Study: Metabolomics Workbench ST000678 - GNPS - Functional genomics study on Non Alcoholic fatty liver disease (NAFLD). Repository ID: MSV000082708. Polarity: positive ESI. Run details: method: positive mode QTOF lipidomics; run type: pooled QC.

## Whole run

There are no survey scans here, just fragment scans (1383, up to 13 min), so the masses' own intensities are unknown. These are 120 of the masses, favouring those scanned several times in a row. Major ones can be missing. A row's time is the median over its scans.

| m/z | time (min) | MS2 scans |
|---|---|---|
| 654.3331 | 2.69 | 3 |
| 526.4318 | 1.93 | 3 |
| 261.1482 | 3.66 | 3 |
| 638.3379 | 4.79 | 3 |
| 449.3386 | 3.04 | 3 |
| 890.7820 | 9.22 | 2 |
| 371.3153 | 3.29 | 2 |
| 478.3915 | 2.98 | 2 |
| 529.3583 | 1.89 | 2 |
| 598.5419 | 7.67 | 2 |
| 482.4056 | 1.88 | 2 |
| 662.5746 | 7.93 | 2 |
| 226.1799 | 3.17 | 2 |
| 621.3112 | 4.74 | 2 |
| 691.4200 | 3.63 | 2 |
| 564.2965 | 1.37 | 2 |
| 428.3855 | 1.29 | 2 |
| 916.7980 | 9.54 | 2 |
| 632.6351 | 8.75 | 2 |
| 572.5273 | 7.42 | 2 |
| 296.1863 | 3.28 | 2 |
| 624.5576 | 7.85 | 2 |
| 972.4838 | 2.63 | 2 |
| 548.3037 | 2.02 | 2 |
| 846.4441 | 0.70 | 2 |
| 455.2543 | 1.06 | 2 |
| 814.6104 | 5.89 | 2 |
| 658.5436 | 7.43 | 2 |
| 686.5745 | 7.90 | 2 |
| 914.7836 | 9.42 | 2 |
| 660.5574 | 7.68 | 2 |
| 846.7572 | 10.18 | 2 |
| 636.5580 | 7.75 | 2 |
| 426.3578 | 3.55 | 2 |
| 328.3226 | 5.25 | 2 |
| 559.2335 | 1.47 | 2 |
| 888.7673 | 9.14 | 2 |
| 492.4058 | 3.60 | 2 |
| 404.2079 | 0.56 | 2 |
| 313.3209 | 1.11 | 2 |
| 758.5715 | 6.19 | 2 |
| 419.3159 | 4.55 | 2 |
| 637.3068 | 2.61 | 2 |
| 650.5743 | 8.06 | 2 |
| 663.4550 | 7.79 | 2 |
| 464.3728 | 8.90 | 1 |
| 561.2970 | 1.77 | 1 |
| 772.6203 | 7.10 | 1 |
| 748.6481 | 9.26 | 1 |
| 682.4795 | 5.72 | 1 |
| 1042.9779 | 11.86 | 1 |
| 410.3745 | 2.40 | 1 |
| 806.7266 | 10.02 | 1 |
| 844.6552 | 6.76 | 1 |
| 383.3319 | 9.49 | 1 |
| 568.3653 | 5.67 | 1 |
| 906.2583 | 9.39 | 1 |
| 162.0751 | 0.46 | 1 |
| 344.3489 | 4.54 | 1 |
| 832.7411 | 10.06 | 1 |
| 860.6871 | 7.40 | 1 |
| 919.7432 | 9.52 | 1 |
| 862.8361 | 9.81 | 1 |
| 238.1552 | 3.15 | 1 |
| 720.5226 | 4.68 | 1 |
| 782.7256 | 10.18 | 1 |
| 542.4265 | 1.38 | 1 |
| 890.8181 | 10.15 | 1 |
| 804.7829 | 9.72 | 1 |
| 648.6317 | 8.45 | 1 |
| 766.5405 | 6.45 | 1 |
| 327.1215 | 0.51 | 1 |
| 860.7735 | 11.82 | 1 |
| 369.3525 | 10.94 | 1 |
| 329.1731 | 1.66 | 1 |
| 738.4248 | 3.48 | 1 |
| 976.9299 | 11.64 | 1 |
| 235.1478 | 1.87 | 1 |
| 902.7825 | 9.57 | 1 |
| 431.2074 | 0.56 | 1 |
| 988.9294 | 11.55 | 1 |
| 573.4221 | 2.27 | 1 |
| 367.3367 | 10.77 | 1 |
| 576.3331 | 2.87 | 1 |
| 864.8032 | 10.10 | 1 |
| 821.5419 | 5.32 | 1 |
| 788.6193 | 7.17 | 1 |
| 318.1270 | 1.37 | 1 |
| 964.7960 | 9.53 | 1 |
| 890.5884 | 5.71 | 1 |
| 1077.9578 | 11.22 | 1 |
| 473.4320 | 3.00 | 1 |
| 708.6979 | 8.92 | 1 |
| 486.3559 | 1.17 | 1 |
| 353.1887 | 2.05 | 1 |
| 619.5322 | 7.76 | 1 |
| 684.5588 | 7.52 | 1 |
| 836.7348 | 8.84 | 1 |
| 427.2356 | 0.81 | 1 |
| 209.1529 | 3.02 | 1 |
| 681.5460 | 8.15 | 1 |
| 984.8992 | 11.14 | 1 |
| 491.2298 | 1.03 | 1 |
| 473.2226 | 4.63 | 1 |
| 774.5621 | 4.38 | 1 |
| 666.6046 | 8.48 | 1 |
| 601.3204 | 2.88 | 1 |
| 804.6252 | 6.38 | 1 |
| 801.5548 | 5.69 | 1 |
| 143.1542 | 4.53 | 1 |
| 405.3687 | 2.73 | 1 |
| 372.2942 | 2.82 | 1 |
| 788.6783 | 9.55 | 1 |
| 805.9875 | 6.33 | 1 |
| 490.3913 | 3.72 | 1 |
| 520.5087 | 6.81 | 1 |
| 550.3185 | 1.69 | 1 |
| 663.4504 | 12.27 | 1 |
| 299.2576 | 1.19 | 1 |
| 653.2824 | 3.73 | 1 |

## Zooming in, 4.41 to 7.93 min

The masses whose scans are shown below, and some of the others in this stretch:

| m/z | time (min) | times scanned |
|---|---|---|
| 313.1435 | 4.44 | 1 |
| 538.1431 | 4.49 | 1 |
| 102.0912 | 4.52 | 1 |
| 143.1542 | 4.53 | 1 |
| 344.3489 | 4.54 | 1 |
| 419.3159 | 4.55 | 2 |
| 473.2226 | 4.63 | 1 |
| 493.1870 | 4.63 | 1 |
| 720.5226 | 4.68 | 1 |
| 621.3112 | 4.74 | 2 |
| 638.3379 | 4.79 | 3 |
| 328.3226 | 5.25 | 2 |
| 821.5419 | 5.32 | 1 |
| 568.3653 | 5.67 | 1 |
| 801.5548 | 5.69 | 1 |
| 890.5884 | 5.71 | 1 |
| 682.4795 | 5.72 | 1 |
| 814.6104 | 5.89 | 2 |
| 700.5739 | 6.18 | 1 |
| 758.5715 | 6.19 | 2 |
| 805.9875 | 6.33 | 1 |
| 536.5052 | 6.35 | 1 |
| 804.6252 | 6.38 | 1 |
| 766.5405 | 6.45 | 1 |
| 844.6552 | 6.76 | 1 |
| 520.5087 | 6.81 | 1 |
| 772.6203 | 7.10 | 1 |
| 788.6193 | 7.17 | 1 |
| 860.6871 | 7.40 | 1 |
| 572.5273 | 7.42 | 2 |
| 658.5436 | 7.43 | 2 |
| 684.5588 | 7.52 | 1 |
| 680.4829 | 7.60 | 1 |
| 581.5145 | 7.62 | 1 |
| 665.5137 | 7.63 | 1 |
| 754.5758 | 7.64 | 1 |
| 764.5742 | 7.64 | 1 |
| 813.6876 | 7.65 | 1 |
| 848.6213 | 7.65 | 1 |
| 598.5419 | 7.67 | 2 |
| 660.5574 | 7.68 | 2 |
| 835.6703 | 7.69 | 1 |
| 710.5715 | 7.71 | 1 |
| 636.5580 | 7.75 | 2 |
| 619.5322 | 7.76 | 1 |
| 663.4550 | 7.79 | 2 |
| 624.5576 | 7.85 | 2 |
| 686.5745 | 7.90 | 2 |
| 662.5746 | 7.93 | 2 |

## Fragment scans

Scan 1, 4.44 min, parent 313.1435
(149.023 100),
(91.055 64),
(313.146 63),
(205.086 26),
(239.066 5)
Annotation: Candidate ion formulas, none certain: C19H21O4+, score 0.86; C12H26O7P+, score 0.08. The first would be C19H20O4 as [M+H]+. Under C19H21O4+: assigned product ions: 205.086 C12H13O3+, 149.023 C8H5O3+, 91.055 C7H7+.

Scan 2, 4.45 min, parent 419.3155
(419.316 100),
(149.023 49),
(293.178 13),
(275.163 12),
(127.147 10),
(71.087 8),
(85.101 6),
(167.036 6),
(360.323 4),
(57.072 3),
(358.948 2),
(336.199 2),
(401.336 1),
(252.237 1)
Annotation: Small ions: 85.101 C6H13+. Candidate ion formulas, none certain: C26H43O4+, score 0.09. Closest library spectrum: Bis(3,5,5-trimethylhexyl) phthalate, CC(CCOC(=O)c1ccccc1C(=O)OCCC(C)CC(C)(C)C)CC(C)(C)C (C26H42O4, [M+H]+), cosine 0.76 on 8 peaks; too weak to name it.

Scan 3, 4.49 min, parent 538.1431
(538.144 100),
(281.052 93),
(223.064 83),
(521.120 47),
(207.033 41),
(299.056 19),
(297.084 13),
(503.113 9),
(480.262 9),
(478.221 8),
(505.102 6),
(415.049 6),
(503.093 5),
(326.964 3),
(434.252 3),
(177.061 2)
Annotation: Likely siloxane background ion.

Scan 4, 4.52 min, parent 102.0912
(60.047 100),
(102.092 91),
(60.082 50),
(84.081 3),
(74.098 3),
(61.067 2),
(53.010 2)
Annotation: Best ion formula, uncertain: C5H12NO+.

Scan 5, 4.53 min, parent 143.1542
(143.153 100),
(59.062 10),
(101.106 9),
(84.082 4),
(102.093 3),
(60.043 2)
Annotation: Best ion formula, uncertain: C8H19N2+. The call may need more than this one scan.

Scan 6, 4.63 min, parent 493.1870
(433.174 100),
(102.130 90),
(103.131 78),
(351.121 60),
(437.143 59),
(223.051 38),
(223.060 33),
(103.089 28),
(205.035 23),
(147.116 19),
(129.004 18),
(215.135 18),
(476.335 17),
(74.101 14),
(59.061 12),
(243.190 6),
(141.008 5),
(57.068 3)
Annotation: Small ions: 147.116 C11H15+, 59.061 C2H7N2+.

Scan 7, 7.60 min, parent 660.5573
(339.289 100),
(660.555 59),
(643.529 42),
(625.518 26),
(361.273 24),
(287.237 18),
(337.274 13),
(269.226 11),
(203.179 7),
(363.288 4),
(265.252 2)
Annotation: Lipid: DG 18:1_20:4 (C41H70O5, [M+NH4]+).
Peak formulas, by exact mass: 203.179 C15H23+; 269.226 C20H29+; 287.237 C20H31O+; 337.274 C21H37O3+; 339.289 C21H39O3+; 361.273 C23H37O3+; 363.288 C23H39O3+; 625.518 C41H69O4+ loss of H2O + NH3; 643.529 C41H71O5+ loss of NH3; 660.555 precursor

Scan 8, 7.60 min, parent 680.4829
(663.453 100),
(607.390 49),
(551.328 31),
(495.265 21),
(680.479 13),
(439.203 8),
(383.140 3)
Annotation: [M+NH4]+ of C42H63O4P, probably Tris(2,4-di-tert-butylphenyl)phosphate, CC(C)(C)c1ccc(OP(=O)(Oc2ccc(C(C)(C)C)cc2C(C)(C)C)Oc2ccc(C(C)(C)C)cc2C(C)(C)C)c(C(C)(C)C)c1.
Ranked candidates for C42H63O4P [M+NH4]+: 0.73 Tris(2,4-di-tert-butylphenyl)phosphate, CC(C)(C)c1ccc(OP(=O)(Oc2ccc(C(C)(C)C)cc2C(C)(C)C)Oc2ccc(C(C)(C)C)cc2C(C)(C)C)c(C(C)(C)C)c1; 0.04 tris(3,5-ditert-butylphenyl) phosphate, CC(C)(C)c1cc(OP(=O)(Oc2cc(C(C)(C)C)cc(C(C)(C)C)c2)Oc2cc(C(C)(C)C)cc(C(C)(C)C)c2)cc(C(C)(C)C)c1; 0.23 other
Peak formulas, by exact mass: 439.203 C26H32O4P+; 495.265 C30H40O4P+ loss of C12H27N; 551.328 C34H48O4P+ loss of C8H19N; 607.390 C38H56O4P+ loss of C4H11N; 663.453 C42H64O4P+ loss of NH3; 680.479 precursor

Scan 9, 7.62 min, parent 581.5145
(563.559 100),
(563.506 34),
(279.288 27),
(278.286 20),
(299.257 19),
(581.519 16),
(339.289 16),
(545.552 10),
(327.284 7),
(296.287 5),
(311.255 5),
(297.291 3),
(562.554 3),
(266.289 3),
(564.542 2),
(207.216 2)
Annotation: Best ion formula, uncertain: C36H69O5+. Some main peaks are unassigned, so the spectrum may be mixed.

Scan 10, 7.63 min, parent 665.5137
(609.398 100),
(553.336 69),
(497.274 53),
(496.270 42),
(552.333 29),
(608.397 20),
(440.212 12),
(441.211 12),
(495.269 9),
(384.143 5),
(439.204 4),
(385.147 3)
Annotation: Elutes with scan 7, and the two masses fit one molecule, C41H70O5, as [M+NH4]+ there and [M+Na]+ here. That would make the ion C41H70NaO5+.

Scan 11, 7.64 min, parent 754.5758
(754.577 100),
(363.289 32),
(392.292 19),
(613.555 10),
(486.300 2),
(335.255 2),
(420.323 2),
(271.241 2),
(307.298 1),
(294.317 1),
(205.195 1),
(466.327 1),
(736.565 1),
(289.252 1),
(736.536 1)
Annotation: A weak lead: PE O-38:4, C43H80NO7P, [M+H]+.
Peak formulas, by exact mass: 271.241 C20H31+; 294.317 C20H40N+; 307.298 C21H39O+; 363.289 C23H39O3+; 420.323 C22H47NO4P+; 486.300 C25H45NO6P+; 613.555 C41H73O3+ loss of C2H8NO4P; 754.577 precursor

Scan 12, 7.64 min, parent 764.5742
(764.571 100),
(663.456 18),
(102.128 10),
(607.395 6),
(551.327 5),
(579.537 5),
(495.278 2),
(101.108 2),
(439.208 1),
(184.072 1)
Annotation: Small ions: 102.128 C6H16N+, 101.108 C5H13N2+.

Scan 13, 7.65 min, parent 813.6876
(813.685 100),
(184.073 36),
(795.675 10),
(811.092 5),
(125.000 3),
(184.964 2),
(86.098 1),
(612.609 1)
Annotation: sphingomyelin; SM 42:2;O2; C47H93N2O6P; [M+H]+.
Peak formulas, by exact mass: 125.000 C2H6O4P+; 184.073 C5H15NO4P+; 795.675 C47H92N2O5P+ loss of H2O; 813.685 precursor

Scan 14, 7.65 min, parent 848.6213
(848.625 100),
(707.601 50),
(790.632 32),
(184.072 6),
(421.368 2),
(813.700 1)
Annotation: Level 4: C49H87NO8P+.
Peak formulas, by exact mass: 184.072 C5H15NO4P+; 421.368 C27H49O3+

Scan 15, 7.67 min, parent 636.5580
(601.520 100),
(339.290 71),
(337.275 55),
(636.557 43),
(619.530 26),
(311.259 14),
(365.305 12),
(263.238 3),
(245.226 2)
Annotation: The ion is C39H74NO5+.
Peak formulas, by exact mass: 311.259 C19H35O3+; 339.290 C21H39O3+; 365.305 C23H41O3+; 601.520 C39H69O4+ loss of H2O + NH3; 619.530 C39H71O5+ loss of NH3; 636.557 precursor

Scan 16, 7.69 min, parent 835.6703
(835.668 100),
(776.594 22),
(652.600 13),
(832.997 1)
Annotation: Appears at about the same time as scan 13, and the two masses fit one molecule, C47H93N2O6P, as [M+H]+ there and [M+Na]+ here. Likely the lipid SM 42:2;O2 (C47H93N2O6P, [M+Na]+).
Peak formulas, by exact mass: 776.594 C44H84NNaO6P+ loss of C3H9N; 835.668 precursor

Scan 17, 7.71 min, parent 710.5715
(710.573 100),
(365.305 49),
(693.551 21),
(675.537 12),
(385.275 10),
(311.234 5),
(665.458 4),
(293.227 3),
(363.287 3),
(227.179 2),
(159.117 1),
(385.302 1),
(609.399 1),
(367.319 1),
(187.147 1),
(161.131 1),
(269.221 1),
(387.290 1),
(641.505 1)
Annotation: The ion is C45H76NO5+. Likely class: Glycerolipids.
Peak formulas, by exact mass: 293.227 C22H29+; 311.234 C22H31O+; 363.287 C23H39O3+; 365.305 C23H41O3+; 675.537 C45H71O4+ loss of H2O + NH3; 710.573 precursor

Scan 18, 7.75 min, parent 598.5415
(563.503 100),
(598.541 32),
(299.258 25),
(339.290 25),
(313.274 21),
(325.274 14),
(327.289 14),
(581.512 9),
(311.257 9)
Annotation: Level 3: DG 33:1 | C36H68O5 | [M+NH4]+.
Peak formulas, by exact mass: 299.258 C18H35O3+; 311.257 C19H35O3+; 313.274 C19H37O3+; 325.274 C20H37O3+; 327.289 C20H39O3+; 339.290 C21H39O3+; 563.503 C36H67O4+ loss of H2O + NH3; 581.512 C36H69O5+ loss of NH3; 598.541 precursor

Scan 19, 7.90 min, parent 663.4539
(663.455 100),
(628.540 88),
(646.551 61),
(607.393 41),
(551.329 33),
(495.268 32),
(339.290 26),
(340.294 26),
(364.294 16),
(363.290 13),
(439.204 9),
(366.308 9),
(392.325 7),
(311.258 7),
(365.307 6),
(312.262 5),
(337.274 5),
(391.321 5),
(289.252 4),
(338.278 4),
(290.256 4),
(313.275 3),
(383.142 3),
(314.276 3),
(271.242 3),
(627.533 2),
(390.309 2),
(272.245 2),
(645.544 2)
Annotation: Ion C42H64O4P+, likely [M+H]+ of C42H63O4P; structure open.

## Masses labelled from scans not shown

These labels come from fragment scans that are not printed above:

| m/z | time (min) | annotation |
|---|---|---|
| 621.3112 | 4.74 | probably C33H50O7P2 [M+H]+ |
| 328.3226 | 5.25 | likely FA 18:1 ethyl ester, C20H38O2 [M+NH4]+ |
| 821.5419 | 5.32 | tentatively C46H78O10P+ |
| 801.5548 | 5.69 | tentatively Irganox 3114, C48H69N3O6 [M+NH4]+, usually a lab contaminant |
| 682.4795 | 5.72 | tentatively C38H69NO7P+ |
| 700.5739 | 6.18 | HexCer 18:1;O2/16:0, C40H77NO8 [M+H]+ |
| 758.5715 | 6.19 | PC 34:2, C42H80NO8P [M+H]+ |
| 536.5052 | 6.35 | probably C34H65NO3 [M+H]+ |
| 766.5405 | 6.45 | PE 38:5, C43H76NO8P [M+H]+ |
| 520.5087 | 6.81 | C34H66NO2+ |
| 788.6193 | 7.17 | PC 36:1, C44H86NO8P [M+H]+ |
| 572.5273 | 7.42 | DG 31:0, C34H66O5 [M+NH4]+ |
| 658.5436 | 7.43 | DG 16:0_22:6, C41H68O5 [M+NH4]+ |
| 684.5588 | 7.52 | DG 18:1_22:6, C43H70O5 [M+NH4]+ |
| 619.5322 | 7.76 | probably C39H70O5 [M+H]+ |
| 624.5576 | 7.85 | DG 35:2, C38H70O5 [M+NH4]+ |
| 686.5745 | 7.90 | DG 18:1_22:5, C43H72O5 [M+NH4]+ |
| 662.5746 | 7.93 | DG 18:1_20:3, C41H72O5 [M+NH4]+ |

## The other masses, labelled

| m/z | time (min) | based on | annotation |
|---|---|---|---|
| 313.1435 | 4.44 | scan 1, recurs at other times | unknown (perhaps background, or a peak's tail) |
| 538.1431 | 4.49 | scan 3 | probably a siloxane background ion |
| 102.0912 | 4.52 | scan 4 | tentatively C5H12NO+ |
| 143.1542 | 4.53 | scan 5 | tentatively C8H19N2+ |
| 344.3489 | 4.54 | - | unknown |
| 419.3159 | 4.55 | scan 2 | unknown |
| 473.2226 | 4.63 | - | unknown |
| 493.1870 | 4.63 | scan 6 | unknown |
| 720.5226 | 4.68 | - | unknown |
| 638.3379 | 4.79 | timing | probably [M+NH4]+ of the molecule that gives 621.3112 (C33H50O7P2) |
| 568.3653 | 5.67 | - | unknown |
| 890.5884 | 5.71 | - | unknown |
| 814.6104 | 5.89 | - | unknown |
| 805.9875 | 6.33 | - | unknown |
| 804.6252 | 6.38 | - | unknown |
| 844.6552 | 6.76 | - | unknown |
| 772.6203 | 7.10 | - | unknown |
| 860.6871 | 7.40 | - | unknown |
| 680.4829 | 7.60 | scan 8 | likely Tris(2,4-di-tert-butylphenyl)phosphate, C42H63O4P [M+NH4]+, usually a lab contaminant |
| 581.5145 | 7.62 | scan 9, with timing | probably [M+H]+ of the molecule that gives 598.5419 (DG 33:1) |
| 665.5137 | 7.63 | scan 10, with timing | probably [M+Na]+ of the molecule that gives 660.5574 (DG 18:1_20:4) |
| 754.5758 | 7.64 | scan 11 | tentatively PE O-38:4, C43H80NO7P [M+H]+ |
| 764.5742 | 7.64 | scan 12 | unknown |
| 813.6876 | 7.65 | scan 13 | SM 42:2;O2, C47H93N2O6P [M+H]+ |
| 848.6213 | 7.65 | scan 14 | C49H87NO8P+ |
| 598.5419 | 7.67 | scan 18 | DG 33:1, C36H68O5 [M+NH4]+ |
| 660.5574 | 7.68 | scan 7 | DG 18:1_20:4, C41H70O5 [M+NH4]+ |
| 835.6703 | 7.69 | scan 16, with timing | probably [M+Na]+ of the molecule that gives 813.6876 (SM 42:2;O2) |
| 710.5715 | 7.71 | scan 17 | C45H76NO5+ |
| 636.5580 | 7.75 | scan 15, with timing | probably [M+NH4]+ of the molecule that gives 619.5322 (C39H70O5) |
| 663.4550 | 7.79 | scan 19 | probably C42H63O4P [M+H]+ |

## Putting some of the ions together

- At 4.74 min, 2 masses probably come from one molecule, C33H50O7P2: 621.3112 [M+H]+ and 638.3379 [M+NH4]+.
- At 7.65 min, 2 masses probably come from one molecule, SM 42:2;O2 (C47H93N2O6P): 813.6876 [M+H]+ and 835.6703 [M+Na]+.
- At 7.67 min, 2 masses probably come from one molecule, DG 33:1 (C36H68O5): 598.5419 [M+NH4]+ and 581.5145 [M+H]+.
- At 7.68 min, 2 masses probably come from one molecule, DG 18:1_20:4 (C41H70O5): 660.5574 [M+NH4]+ and 665.5137 [M+Na]+.
- At 7.76 min, 2 masses probably come from one molecule, C39H70O5: 619.5322 [M+H]+ and 636.5580 [M+NH4]+.